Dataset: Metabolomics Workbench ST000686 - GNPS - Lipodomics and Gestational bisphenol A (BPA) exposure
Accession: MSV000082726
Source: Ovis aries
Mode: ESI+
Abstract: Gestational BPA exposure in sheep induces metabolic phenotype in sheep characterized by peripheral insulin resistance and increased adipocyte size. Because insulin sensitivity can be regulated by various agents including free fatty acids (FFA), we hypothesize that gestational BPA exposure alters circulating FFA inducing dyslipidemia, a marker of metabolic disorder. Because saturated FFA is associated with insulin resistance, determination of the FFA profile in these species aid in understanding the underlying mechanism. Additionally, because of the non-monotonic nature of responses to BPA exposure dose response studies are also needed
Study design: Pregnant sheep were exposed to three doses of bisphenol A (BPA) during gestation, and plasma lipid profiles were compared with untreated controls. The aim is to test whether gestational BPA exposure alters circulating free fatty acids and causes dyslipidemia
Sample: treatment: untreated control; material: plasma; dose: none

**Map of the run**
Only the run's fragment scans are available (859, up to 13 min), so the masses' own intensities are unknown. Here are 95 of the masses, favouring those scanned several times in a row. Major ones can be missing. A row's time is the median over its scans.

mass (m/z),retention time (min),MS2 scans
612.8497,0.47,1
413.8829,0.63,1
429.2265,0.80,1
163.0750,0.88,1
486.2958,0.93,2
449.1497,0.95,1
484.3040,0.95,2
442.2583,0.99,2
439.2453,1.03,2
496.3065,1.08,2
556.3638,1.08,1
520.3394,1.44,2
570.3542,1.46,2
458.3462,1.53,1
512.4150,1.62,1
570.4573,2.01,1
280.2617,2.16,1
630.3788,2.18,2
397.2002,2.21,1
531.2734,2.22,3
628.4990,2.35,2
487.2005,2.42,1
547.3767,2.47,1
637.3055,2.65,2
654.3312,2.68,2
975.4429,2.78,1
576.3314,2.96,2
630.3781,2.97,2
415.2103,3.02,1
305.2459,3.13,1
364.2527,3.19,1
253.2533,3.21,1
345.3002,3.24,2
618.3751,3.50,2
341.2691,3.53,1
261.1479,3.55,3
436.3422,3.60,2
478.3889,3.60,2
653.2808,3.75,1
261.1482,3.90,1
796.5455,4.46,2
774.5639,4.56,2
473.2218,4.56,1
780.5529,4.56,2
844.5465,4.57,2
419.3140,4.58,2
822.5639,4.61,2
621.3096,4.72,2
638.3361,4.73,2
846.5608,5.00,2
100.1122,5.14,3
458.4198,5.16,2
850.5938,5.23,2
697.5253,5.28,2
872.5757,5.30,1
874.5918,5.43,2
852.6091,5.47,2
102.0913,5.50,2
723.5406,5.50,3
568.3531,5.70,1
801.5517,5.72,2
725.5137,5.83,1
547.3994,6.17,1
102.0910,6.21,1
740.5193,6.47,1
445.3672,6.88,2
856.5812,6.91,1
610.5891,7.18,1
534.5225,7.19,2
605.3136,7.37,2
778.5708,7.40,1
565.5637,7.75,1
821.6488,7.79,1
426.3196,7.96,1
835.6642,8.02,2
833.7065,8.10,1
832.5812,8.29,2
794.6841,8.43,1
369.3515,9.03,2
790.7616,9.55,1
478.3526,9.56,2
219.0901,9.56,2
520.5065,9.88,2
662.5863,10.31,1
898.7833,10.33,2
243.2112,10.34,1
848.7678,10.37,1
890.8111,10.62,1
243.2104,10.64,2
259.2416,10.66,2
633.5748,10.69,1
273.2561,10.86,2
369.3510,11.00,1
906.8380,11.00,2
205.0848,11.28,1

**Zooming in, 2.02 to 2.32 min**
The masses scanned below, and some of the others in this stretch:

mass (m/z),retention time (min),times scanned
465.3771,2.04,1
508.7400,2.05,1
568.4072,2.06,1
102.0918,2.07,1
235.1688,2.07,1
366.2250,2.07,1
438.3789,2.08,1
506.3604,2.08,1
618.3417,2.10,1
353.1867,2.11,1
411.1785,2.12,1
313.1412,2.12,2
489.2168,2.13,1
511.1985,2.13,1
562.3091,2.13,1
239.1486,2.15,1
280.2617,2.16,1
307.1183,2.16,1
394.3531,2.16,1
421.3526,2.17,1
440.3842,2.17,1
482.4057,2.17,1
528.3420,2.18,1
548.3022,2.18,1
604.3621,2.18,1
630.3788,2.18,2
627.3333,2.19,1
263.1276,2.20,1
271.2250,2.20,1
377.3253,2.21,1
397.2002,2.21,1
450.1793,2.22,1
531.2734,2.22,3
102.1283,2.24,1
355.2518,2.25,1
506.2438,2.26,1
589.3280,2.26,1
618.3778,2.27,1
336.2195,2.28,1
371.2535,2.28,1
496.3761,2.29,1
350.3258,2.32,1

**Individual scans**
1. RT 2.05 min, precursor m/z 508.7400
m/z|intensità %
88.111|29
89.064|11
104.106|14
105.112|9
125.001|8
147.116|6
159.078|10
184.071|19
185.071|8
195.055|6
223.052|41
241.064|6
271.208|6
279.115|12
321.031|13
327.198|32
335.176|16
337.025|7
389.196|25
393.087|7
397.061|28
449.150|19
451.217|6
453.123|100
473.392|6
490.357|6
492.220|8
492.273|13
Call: Small ions: 105.112 C3H13N4+, 104.106 C5H14NO+, 88.111 C5H14N+. Formula: undetermined. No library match.

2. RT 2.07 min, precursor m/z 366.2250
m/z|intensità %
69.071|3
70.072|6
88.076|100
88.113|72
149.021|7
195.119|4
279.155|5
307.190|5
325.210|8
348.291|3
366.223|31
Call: Small ions: 88.113 C5H14N+, 88.076 C4H10NO+. Formula: undetermined. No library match.

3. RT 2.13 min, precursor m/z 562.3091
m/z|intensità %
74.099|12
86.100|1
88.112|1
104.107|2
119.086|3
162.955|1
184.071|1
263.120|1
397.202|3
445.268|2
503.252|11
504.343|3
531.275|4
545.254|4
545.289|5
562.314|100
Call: Small ions: 119.086 C9H11+, 104.107 C5H14NO+, 88.112 C5H14N+. Formula: undetermined. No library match.

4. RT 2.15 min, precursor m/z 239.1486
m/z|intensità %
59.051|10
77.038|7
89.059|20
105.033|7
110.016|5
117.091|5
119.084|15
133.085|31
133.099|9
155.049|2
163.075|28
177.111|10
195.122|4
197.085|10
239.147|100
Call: Likely pentaethylene glycol, OCCOCCOCCOCCOCCO (C10H22O6, [M+H]+). (p = 0.74).
Ranked candidates for C10H22O6 [M+H]+:
- pentaethylene glycol, OCCOCCOCCOCCOCCO (0.74)
- not listed (0.26)
Peaks:
- m/z 77.038 C6H5+
- m/z 89.059 C4H9O2+ from *CCOCCO
- m/z 105.033 C7H5O+
- m/z 117.091 C6H13O2+
- m/z 119.084 C9H11+
- m/z 133.085 C6H13O3+ from *CCOCCOCCO
- m/z 177.111 C8H17O4+ from *CCOCCOCCOCCO
- m/z 195.122 C8H19O5+ loss of C2H4O
- m/z 239.147 C10H23O6+ (precursor)

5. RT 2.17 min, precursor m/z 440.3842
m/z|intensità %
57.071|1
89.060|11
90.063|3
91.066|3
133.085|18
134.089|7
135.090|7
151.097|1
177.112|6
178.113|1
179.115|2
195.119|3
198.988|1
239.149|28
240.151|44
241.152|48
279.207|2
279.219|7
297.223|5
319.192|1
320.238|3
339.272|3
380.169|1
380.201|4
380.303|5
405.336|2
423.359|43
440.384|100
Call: Precursor loses NH3 to 423.359. Small ions: 89.060 C4H9O2+. Formula: undetermined. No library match.

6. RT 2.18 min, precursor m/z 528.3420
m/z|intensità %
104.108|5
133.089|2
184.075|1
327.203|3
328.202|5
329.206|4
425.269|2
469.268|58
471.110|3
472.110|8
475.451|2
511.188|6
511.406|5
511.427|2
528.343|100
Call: Ion C26H52NNaO6P+, likely [M+Na]+ of C26H52NO6P; structure open. (p = 0.74).
Peaks:
- m/z 104.108 C5H14NO+
- m/z 329.206 C14H34O6P+
- m/z 469.268 C23H43NaO6P+ loss of C3H9N
- m/z 528.343 C26H52NNaO6P+ (precursor)

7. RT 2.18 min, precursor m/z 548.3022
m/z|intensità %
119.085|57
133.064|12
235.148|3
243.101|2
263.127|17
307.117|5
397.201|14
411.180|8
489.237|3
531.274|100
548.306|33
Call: Ion C33H42NO6+, likely [M+NH4]+ of C33H38O6; structure open. A better scan would help confirm this. (p = 0.77).
Peaks:
- m/z 119.085 C9H11+
- m/z 133.064 C9H9O+
- m/z 263.127 C15H19O4+
- m/z 307.117 C16H19O6+
- m/z 397.201 C24H29O5+
- m/z 411.180 C24H27O6+
- m/z 531.274 C33H39O6+ loss of NH3
- m/z 548.306 C33H42NO6+ (precursor)

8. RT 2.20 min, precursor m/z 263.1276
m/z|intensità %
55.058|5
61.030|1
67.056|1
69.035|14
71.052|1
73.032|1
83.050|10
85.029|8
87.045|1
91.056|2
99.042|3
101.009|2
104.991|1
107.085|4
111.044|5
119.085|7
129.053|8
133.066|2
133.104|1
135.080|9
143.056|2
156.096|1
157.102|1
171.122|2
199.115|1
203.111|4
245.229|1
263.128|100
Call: The ion is C15H19O4+. (p = 0.91).
Peaks:
- m/z 69.035 C4H5O+
- m/z 83.050 C5H7O+
- m/z 85.029 C4H5O2+
- m/z 87.045 C4H7O2+
- m/z 107.085 C8H11+
- m/z 111.044 C6H7O2+
- m/z 119.085 C9H11+
- m/z 129.053 C6H9O3+
- m/z 133.066 C9H9O+
- m/z 135.080 C9H11O+
- m/z 157.102 C12H13+
- m/z 263.128 C15H19O4+ (precursor)

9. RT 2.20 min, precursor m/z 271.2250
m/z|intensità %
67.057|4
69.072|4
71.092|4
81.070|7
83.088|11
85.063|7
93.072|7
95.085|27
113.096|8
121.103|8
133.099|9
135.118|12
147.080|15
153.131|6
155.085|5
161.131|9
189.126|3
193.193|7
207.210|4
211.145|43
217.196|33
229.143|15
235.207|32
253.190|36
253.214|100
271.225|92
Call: Tentative composition C16H31O3+. (p = 0.54).
Ranked candidates for C16H30O3 [M+H]+:
- 10-keto palmitic acid, CCCCCCC(=O)CCCCCCCCC(=O)O (0.21)
- 8-Oxohexadecanoic acid, CCCCCCCCC(=O)CCCCCCC(=O)O (0.04)
- not listed (0.75)
Peaks:
- m/z 81.070 C6H9+
- m/z 95.085 C7H11+
- m/z 113.096 C7H13O+
- m/z 135.118 C10H15+
- m/z 193.193 C14H25+ loss of C2H6O3
- m/z 217.196 C16H25+ loss of 3 H2O
- m/z 253.214 C16H29O2+ loss of H2O
- m/z 271.225 C16H31O3+ (precursor)

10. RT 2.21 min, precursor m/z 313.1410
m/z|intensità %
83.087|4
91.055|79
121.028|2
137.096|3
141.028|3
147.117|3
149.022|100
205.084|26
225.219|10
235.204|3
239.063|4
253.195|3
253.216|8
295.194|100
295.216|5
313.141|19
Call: [M+H]+ of C19H20O4: Benzyl butyl phthalate, CCCCOC(=O)c1ccccc1C(=O)OCc1ccccc1, or an isomer much like it. (p = 0.92). Class: Benzene and substituted derivatives.
Peaks:
- m/z 91.055 C7H7+
- m/z 149.022 C8H5O3+
- m/z 205.084 C12H13O3+
- m/z 313.141 C19H21O4+ (precursor)

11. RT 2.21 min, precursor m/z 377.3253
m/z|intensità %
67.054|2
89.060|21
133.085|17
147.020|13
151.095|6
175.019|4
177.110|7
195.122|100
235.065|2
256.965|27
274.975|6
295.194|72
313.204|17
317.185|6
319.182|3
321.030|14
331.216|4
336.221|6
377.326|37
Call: Ion C21H45O5+, likely [M+H]+ of C21H44O5; structure open.

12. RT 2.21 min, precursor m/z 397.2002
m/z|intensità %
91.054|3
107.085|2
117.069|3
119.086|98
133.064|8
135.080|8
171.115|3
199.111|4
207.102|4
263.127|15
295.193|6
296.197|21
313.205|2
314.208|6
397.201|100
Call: The ion is C24H29O5+. (p = 0.94).
Ranked candidates for C24H30O6 [M+H-H2O]+:
- Dimethyldibenzylidene sorbitol, Cc1ccc(C2OC3COC(c4ccc(C)c(C)c4)OC3C(C(O)CO)O2)cc1C (0.21)
- Cc1ccc(C)c(C2OC3COC(c4cc(C)ccc4C)OC3C(C(O)CO)O2)c1 (0.04)
- not listed (0.75)
Peaks:
- m/z 119.086 C9H11+
- m/z 133.064 C9H9O+
- m/z 135.080 C9H11O+
- m/z 207.102 C12H15O3+
- m/z 263.127 C15H19O4+
- m/z 397.201 C24H29O5+ (precursor)

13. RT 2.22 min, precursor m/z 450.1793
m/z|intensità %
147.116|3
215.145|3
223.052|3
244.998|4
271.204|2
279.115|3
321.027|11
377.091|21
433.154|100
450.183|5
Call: Precursor loses NH3 to 433.154. Ranked ion formulas (unconfirmed): C19H32NO9S+ 0.15; C23H29N3NaO3S+ 0.10. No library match.

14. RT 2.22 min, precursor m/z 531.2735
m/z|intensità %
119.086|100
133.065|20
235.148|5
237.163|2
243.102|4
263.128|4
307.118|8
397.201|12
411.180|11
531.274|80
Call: Elutes with scan 7, and the two masses fit one molecule, C33H38O6, as [M+NH4]+ there and [M+H]+ here. That would make the ion C33H39O6+.
Peaks:
- m/z 119.086 C9H11+
- m/z 133.065 C9H9O+
- m/z 235.148 C18H19+
- m/z 263.128 C15H19O4+
- m/z 307.118 C16H19O6+
- m/z 397.201 C24H29O5+
- m/z 411.180 C24H27O6+
- m/z 531.274 C33H39O6+ (precursor)

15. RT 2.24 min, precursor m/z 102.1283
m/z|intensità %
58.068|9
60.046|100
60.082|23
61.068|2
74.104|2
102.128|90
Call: Ion C6H16N+, likely [M+H]+ of C6H15N; structure open.

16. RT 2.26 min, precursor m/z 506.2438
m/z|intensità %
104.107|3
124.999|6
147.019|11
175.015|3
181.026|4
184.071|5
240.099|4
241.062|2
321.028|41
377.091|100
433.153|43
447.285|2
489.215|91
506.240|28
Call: Ion C23H42NO7P2+, likely [M+NH4]+ of C23H38O7P2; structure open. (p = 0.81).
Ranked candidates for C23H38O7P2 [M+NH4]+:
- CC(C)(C)c1cc(C(C)(C)C)c(OP2OCC3(CO2)COP(=O)(O)OC3)c(C(C)(C)C)c1 (in silico) (0.18)
- not listed (0.82)
Peaks:
- m/z 124.999 C2H6O4P+
- m/z 147.019 C5H8O3P+
- m/z 321.028 C11H15O7P2+
- m/z 377.091 C15H23O7P2+
- m/z 433.153 C19H31O7P2+ loss of C4H11N
- m/z 489.215 C23H39O7P2+ loss of NH3
- m/z 506.240 C23H42NO7P2+ (precursor)

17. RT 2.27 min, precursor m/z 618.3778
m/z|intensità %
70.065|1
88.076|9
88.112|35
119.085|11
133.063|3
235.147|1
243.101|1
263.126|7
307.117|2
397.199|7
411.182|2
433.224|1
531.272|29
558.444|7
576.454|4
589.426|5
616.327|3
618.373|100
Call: Small ions: 88.112 C5H14N+, 88.076 C4H10NO+. Ranked ion formulas (unconfirmed): C38H52NO6+ 0.10. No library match.

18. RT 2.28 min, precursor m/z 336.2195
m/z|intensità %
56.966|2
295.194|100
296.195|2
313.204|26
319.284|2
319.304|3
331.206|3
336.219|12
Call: Ranked ion formulas (unconfirmed): C16H34NO4S+ 0.35. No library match.

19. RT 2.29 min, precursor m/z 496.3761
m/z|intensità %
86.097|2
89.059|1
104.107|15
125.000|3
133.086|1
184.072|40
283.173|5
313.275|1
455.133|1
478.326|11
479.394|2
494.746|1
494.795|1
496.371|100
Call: Small ions: 104.107 C5H14NO+. Ranked ion formulas (unconfirmed): C25H55NO6P+ 0.33. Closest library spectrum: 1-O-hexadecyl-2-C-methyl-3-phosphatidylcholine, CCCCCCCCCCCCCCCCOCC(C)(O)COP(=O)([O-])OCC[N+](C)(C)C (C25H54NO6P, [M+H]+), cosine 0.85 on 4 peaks; too weak to name it.

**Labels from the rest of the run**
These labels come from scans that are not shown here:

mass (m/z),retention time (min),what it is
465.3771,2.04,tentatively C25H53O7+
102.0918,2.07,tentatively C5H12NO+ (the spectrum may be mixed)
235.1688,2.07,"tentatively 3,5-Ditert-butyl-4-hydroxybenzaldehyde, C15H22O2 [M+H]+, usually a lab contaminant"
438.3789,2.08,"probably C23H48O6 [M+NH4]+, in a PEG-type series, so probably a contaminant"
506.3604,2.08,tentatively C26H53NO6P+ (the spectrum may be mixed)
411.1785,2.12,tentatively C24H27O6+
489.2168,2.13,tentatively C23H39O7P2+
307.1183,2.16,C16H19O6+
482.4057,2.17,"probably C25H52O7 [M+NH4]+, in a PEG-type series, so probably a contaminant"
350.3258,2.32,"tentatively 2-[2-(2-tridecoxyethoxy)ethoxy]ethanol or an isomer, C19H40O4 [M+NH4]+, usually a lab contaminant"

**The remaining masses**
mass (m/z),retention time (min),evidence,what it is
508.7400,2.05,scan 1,not assigned
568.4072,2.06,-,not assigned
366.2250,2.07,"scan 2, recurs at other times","not assigned (perhaps background, or a peak's tail)"
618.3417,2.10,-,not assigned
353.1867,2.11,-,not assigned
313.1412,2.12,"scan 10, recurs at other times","Benzyl butyl phthalate or an isomer, C19H20O4 [M+H]+, usually a lab contaminant (perhaps background, or a peak's tail)"
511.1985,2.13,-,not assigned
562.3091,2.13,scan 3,not assigned
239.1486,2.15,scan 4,"likely pentaethylene glycol, C10H22O6 [M+H]+, usually a lab contaminant"
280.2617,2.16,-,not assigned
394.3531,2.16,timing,probably [M+NH4]+ of the molecule that gives 377.3253 (C21H44O5)
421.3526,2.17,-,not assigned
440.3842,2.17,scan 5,not assigned
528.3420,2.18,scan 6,probably C26H52NO6P [M+Na]+
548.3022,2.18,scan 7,probably C33H38O6 [M+NH4]+
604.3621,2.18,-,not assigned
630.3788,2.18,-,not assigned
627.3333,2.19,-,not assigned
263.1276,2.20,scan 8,C15H19O4+
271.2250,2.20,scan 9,tentatively C16H31O3+
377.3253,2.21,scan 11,probably C21H44O5 [M+H]+
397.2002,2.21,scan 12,C24H29O5+
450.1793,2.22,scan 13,not assigned
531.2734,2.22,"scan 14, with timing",probably [M+H]+ of the molecule that gives 548.3022 (C33H38O6)
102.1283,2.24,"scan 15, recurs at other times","probably C6H15N [M+H]+ (perhaps background, or a peak's tail)"
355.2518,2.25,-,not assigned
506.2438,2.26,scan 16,probably C23H38O7P2 [M+NH4]+
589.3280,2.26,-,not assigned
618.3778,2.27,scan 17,not assigned
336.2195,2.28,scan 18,not assigned
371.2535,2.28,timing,"probably [M+K]+ of the molecule that gives 350.3258 (tentatively 2-[2-(2-tridecoxyethoxy)ethoxy]ethanol or an isomer), usually a lab contaminant"
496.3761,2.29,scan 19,not assigned

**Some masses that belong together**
- At 2.18 min, 2 masses probably come from one molecule, C33H38O6: 548.3022 [M+NH4]+ and 531.2734 [M+H]+.
- At 2.21 min, 2 masses probably come from one molecule, C21H44O5: 377.3253 [M+H]+ and 394.3531 [M+NH4]+.
- At 2.32 min, 2 masses probably come from one molecule, tentatively 2-[2-(2-tridecoxyethoxy)ethoxy]ethanol or an isomer (C19H40O4), usually a lab contaminant: 350.3258 [M+NH4]+ and 371.2535 [M+K]+.